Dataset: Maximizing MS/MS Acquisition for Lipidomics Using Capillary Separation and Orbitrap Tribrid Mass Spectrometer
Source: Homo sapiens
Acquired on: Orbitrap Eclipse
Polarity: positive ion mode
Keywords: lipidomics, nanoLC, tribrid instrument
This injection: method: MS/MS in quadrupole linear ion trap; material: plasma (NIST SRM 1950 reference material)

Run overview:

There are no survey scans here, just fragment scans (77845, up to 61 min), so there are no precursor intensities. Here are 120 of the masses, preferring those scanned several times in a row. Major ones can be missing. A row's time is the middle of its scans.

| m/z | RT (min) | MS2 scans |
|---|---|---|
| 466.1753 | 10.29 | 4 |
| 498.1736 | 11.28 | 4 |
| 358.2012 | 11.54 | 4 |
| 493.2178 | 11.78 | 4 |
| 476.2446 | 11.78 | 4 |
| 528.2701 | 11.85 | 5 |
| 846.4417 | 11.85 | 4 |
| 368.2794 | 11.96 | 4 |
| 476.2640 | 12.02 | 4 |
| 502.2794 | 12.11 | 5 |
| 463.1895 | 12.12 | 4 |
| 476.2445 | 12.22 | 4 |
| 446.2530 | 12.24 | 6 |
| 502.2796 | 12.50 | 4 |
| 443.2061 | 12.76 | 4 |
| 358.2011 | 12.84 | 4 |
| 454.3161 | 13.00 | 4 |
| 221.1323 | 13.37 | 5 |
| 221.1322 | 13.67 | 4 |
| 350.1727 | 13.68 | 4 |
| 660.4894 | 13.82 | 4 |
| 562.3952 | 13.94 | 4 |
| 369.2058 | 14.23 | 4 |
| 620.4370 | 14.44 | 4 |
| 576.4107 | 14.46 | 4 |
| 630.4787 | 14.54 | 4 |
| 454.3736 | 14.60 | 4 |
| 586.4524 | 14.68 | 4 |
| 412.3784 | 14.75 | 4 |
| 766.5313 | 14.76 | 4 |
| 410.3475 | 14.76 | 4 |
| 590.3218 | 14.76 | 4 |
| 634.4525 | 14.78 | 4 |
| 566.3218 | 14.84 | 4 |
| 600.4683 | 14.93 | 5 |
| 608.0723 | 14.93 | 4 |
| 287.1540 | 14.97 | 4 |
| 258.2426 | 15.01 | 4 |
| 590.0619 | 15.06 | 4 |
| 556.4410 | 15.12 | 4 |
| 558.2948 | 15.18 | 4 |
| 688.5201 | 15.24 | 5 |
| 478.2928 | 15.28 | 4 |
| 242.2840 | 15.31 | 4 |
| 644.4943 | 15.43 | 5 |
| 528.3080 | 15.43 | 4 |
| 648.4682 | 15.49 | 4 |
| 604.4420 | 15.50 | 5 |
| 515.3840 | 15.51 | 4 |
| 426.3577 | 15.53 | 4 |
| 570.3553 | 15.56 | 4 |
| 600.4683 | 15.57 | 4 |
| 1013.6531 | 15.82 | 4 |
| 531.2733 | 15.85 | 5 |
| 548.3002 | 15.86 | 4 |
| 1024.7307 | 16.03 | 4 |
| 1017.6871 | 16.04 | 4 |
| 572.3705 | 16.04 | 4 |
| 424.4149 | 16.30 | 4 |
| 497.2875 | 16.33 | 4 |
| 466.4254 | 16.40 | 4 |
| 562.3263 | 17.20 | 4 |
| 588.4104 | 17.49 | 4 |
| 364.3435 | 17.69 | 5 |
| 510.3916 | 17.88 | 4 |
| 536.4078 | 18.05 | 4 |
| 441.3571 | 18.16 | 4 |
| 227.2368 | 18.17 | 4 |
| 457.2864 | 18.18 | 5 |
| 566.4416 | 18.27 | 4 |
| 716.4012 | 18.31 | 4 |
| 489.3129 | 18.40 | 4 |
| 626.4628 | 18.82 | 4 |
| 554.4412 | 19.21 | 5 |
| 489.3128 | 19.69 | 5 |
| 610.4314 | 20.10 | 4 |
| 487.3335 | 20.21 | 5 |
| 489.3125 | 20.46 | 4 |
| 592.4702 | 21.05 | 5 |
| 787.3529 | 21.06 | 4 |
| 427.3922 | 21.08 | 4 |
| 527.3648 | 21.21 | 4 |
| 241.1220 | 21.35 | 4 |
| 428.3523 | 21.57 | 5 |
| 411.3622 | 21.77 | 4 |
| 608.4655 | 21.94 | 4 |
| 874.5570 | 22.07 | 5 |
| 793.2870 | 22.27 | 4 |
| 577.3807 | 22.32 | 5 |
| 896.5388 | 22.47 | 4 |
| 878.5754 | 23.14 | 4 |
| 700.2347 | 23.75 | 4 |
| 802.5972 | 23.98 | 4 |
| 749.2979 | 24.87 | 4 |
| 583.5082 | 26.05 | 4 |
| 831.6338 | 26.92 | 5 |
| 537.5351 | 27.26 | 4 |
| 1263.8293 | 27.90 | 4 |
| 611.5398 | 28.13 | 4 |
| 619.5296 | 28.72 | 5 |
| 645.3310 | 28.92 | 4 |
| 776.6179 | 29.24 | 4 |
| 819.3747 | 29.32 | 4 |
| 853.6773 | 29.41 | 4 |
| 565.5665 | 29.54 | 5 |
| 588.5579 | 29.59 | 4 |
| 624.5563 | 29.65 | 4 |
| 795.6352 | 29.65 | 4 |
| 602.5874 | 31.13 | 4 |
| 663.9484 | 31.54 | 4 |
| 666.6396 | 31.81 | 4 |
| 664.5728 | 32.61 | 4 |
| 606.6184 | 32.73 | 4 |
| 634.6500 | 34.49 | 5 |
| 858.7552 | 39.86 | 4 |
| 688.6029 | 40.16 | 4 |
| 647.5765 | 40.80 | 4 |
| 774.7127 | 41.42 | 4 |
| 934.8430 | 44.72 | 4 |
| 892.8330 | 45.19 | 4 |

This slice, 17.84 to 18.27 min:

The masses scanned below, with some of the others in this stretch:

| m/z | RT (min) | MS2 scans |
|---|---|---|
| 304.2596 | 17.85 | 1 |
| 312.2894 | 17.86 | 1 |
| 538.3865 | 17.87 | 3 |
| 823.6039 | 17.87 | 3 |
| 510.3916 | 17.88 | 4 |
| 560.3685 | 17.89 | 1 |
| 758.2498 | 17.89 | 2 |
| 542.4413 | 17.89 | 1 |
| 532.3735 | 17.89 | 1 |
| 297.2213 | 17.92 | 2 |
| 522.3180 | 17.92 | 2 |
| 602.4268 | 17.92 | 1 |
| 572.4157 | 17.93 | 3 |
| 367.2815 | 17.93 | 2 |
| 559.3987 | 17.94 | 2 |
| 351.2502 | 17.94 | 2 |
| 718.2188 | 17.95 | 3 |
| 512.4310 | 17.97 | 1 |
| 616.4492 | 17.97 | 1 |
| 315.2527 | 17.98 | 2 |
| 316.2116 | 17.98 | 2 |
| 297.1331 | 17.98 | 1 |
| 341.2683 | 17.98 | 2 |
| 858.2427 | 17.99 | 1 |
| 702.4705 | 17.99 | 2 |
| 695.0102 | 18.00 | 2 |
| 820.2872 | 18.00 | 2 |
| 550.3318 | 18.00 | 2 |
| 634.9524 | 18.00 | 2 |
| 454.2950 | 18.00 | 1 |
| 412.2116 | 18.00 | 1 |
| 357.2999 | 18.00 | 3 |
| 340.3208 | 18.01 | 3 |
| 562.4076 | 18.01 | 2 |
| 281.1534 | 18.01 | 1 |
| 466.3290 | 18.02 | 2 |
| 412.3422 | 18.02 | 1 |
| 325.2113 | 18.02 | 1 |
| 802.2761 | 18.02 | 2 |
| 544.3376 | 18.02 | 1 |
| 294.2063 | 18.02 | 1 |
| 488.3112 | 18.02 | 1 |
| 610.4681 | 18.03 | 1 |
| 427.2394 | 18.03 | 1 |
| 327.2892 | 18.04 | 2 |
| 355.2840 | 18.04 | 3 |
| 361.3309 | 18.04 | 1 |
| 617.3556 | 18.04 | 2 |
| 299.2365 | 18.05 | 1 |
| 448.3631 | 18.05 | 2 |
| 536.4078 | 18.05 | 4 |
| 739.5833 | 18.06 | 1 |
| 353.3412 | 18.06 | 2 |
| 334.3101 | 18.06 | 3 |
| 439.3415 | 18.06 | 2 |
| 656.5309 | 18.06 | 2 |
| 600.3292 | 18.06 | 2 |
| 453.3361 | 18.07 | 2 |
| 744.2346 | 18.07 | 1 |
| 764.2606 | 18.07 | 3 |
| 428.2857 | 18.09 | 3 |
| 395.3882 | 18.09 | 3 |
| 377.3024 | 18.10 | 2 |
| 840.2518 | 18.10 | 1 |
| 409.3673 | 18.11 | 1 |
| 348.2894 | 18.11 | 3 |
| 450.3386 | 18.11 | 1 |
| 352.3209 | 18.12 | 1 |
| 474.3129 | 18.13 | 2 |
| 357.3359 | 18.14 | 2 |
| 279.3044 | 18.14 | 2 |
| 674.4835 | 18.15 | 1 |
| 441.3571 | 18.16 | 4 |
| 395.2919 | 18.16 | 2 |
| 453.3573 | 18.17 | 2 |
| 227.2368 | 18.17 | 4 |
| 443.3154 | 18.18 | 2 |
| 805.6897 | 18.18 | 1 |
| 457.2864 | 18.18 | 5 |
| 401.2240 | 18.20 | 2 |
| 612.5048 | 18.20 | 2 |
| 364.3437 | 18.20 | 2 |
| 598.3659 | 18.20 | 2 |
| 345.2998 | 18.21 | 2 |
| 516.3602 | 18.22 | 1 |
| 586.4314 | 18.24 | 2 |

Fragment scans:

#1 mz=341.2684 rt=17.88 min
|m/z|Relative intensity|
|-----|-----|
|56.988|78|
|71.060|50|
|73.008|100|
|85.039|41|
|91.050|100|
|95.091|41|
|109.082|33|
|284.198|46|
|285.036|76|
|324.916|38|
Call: Unknown.

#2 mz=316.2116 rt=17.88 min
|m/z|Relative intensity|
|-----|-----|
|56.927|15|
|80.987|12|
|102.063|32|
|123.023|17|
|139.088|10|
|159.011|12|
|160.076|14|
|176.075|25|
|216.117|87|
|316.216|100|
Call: Not annotated.

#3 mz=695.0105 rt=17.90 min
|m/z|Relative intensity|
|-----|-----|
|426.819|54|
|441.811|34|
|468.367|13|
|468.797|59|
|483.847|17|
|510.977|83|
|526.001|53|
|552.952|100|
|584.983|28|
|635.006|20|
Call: Likely inorganic or metal-containing ion.

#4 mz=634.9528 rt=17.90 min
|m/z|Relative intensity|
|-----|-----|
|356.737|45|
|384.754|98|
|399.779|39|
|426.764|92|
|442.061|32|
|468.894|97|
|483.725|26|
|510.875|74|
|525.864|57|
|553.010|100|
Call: Likely inorganic or metal-containing ion.

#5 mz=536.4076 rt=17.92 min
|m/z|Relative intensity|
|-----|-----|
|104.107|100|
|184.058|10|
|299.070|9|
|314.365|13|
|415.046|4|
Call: Best ion formula, uncertain: C28H59NO6P+.
Peak formulas, by exact mass: 104.107 C5H14NO+

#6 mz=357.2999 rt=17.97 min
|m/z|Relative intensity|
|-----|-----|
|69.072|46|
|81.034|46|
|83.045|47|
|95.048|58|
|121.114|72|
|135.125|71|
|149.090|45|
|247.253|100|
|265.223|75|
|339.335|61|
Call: Best ion formula, uncertain: C21H41O4+. Some main peaks are unassigned, so the spectrum may be mixed.

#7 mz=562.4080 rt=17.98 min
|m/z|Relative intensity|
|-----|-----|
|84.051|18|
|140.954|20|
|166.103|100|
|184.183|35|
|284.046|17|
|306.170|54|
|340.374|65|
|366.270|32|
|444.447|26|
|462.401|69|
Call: Composition C31H57NNaO6+; not identified further. This scan alone may not settle the call.

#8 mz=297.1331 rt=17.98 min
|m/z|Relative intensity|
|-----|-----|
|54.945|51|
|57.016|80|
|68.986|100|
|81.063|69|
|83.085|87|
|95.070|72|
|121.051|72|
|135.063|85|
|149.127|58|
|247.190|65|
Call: Unknown.

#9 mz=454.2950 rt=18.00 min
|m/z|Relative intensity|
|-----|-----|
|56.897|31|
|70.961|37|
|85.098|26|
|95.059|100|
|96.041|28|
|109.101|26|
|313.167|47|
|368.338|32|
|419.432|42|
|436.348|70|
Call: Unknown.

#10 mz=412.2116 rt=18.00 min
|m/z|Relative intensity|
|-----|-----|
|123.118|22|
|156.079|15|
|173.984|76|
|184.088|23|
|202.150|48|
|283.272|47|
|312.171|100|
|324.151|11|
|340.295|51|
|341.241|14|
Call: Best ion formula, uncertain: C24H30NO5+. Some main peaks are unassigned, so the spectrum may be mixed.

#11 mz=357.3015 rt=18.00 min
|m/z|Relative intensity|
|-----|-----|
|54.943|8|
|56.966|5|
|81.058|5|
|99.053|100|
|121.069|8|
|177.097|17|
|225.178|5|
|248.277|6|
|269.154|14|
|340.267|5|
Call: Best ion formula, uncertain: C21H41O4+. This scan alone may not settle the call. Some main peaks are unassigned, so the spectrum may be mixed.

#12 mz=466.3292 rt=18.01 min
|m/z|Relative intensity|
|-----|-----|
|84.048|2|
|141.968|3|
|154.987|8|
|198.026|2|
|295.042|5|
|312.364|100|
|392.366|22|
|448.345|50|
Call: Composition C23H49NO6P+; not identified further. This scan alone may not settle the call.

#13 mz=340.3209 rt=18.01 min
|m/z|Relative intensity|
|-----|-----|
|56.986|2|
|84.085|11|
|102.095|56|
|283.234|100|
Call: Composition C21H42NO2+; not identified further. This scan alone may not settle the call. Some main peaks are unassigned, so the spectrum may be mixed.

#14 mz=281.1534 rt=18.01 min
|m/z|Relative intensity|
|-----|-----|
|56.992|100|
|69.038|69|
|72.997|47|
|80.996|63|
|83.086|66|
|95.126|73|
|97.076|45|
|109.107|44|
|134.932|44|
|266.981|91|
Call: Unknown.

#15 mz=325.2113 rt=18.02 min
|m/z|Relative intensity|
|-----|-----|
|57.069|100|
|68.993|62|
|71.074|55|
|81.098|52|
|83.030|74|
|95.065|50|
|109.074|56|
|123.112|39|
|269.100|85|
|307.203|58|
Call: No confident match or formula.

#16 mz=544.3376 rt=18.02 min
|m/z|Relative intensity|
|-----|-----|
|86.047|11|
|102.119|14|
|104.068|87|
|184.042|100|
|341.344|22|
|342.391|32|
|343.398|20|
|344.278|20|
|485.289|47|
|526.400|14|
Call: Composition C26H52NNaO7P+; not identified further. Another ion of the same compound would help confirm this.

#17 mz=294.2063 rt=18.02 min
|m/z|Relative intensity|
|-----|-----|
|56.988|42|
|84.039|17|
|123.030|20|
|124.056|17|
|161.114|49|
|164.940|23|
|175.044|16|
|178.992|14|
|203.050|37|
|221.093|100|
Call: Best ion formula, uncertain: C17H28NO3+.

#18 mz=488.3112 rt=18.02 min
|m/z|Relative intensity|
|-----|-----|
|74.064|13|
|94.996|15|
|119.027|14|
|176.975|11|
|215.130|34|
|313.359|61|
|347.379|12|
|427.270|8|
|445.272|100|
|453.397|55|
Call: Best ion formula, uncertain: C23H48NNaO6P+.

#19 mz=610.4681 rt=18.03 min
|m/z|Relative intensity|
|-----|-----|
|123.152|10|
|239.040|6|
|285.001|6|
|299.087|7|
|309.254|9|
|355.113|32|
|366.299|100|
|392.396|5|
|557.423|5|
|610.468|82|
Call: Best ion formula, uncertain: C35H64NO7+.
Peak formulas, by exact mass: 610.468 C35H64NO7+ precursor | 366.299 C22H40NO3+

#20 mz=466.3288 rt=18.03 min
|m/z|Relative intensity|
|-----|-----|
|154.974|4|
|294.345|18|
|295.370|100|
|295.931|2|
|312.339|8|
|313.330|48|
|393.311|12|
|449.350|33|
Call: Best ion formula, uncertain: C23H49NO6P+. This scan alone may not settle the call. Some main peaks are unassigned, so the spectrum may be mixed.

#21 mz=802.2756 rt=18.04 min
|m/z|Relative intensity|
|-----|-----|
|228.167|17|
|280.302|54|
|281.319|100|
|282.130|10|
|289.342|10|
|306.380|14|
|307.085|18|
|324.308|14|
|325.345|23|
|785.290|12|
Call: Best ion formula, uncertain: C35H48NO20+.

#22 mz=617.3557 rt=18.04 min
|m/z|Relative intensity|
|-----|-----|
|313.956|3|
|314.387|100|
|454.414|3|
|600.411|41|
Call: Best ion formula, uncertain: C32H49N4O8+. Some main peaks are unassigned, so the spectrum may be mixed.

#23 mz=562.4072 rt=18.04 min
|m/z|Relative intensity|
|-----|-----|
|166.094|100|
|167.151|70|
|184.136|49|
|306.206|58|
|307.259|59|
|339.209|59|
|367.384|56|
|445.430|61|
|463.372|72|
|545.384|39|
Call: Composition C31H57NNaO6+; not identified further. This scan alone may not settle the call. Some main peaks are unassigned, so the spectrum may be mixed.

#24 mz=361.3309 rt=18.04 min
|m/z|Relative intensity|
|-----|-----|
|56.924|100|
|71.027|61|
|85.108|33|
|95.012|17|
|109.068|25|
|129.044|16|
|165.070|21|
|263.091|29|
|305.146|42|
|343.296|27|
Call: No annotation.

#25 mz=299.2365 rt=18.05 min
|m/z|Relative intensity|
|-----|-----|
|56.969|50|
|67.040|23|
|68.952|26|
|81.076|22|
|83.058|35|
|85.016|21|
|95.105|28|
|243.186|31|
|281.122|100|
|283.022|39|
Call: Not annotated.

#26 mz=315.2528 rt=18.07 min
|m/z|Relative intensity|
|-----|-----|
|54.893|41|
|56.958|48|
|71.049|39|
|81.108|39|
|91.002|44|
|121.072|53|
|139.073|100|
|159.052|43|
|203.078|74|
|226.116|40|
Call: Best ion formula, uncertain: C18H35O4+. Some main peaks are unassigned, so the spectrum may be mixed.

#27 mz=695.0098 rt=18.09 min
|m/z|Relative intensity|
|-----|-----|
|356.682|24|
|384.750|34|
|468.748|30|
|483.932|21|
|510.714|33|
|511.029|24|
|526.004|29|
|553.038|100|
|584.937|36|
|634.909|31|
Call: Likely inorganic or metal-containing ion.

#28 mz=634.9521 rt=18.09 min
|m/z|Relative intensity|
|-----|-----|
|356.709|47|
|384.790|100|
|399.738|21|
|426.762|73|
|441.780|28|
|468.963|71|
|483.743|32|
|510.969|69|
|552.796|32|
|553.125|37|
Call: Likely inorganic or metal-containing ion.

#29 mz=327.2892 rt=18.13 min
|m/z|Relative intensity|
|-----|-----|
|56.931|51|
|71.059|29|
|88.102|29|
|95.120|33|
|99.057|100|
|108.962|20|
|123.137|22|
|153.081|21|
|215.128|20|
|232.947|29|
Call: No annotation.

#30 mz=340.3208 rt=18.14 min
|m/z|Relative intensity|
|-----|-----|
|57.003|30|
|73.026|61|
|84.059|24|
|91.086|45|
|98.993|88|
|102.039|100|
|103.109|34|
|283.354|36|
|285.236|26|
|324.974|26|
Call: Composition C21H42NO2+; not identified further. This scan alone may not settle the call. Some main peaks are unassigned, so the spectrum may be mixed.

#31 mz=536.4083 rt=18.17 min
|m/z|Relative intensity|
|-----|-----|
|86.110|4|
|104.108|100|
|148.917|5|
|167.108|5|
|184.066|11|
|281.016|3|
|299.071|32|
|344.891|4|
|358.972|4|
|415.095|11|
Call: Composition C28H59NO6P+; not identified further. This scan alone may not settle the call.

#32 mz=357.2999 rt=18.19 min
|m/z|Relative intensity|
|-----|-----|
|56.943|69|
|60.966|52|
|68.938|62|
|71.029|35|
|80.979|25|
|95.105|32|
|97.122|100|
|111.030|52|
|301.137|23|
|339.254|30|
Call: Composition C21H41O4+; not identified further. This scan alone may not settle the call. Some main peaks are unassigned, so the spectrum may be mixed.

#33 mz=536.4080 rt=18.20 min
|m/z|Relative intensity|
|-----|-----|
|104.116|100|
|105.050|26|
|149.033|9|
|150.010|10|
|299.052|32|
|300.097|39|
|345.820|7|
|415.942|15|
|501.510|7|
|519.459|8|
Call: Composition C28H59NO6P+; not identified further. This scan alone may not settle the call. Some main peaks are unassigned, so the spectrum may be mixed.

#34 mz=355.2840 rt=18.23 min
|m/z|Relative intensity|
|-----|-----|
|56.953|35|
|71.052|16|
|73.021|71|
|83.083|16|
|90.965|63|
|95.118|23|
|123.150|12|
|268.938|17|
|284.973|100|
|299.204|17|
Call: Composition C21H39O4+; not identified further. This scan alone may not settle the call. Some main peaks are unassigned, so the spectrum may be mixed.

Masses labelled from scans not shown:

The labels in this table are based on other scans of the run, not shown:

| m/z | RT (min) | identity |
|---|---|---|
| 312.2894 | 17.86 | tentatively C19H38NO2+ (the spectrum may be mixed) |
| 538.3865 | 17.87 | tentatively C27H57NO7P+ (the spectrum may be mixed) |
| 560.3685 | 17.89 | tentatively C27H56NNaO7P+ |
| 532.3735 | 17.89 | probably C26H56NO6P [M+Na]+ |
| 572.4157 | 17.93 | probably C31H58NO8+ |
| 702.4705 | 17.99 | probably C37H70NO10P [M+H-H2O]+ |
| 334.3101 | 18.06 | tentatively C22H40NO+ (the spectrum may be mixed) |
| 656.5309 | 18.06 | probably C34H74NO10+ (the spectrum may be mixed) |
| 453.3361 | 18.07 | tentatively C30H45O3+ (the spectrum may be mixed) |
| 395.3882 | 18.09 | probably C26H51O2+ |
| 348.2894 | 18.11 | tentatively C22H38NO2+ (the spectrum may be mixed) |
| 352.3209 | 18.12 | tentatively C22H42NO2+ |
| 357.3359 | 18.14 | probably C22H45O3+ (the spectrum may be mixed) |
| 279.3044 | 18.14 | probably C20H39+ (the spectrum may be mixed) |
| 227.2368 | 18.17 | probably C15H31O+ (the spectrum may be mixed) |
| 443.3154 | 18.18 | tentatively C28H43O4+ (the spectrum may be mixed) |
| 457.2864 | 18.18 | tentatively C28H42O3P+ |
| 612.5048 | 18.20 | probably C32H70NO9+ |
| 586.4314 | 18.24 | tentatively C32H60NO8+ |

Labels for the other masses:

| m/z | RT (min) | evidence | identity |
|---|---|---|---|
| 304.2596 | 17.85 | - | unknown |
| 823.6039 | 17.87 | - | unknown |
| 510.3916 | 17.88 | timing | probably [M+H]+ of the molecule that gives 532.3735 (C26H56NO6P) |
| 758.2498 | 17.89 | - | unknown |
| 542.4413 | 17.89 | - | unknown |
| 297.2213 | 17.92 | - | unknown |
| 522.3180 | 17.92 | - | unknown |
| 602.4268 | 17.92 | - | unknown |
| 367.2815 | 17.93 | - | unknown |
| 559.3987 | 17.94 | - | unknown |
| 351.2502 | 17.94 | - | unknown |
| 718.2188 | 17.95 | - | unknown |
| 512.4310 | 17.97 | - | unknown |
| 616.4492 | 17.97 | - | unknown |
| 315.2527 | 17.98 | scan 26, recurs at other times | tentatively C18H35O4+ (the spectrum may be mixed) (perhaps background, or a peak's tail) |
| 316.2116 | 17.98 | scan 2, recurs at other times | unknown (perhaps background, or a peak's tail) |
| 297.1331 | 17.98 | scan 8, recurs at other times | unknown (perhaps background, or a peak's tail) |
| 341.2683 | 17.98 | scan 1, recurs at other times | unknown (perhaps background, or a peak's tail) |
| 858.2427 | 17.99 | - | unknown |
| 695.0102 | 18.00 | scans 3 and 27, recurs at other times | probably an inorganic or metal-containing ion (perhaps background, or a peak's tail) |
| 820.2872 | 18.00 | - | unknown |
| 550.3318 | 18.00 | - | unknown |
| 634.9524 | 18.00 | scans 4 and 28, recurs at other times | probably an inorganic or metal-containing ion (perhaps background, or a peak's tail) |
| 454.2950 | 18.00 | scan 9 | unknown |
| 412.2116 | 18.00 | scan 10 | tentatively C24H30NO5+ (the spectrum may be mixed) |
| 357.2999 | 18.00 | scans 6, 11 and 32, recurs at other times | tentatively C21H41O4+ (the spectrum may be mixed) (perhaps background, or a peak's tail) |
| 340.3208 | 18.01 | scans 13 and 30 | probably C21H42NO2+ (the spectrum may be mixed) |
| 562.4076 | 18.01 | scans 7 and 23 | probably C31H57NNaO6+ |
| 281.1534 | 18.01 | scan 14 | unknown |
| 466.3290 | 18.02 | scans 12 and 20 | probably C23H49NO6P+ |
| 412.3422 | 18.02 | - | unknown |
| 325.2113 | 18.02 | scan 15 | unknown |
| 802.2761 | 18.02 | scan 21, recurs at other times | tentatively C35H48NO20+ (perhaps background, or a peak's tail) |
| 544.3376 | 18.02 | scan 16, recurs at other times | probably C26H52NNaO7P+ (perhaps background, or a peak's tail) |
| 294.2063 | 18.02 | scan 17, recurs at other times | tentatively C17H28NO3+ (perhaps background, or a peak's tail) |
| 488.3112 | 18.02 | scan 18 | tentatively C23H48NNaO6P+ |
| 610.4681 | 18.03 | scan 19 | tentatively C35H64NO7+ |
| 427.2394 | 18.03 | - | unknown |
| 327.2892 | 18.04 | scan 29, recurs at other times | unknown (perhaps background, or a peak's tail) |
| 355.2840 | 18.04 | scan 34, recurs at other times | probably C21H39O4+ (the spectrum may be mixed) (perhaps background, or a peak's tail) |
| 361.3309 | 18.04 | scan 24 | unknown |
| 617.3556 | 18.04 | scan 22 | tentatively C32H49N4O8+ (the spectrum may be mixed) |
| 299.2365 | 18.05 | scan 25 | unknown |
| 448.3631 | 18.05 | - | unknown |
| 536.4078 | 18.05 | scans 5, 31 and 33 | tentatively C28H59NO6P+ |
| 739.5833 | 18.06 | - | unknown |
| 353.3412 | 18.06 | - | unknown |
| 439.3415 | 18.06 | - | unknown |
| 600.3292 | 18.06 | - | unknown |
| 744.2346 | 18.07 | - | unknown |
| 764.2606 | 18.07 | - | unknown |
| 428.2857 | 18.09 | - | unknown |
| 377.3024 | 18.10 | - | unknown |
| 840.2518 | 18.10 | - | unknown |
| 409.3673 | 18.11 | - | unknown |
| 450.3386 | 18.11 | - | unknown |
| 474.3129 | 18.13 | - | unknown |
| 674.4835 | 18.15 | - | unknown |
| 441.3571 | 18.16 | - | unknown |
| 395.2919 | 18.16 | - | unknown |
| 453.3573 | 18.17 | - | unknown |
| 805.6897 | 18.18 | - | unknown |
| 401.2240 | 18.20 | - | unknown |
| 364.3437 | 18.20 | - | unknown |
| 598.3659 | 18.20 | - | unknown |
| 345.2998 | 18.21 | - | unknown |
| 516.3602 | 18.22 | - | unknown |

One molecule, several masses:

- At 17.89 min, 2 masses probably come from one molecule, C26H56NO6P: 532.3735 [M+Na]+ and 510.3916 [M+H]+.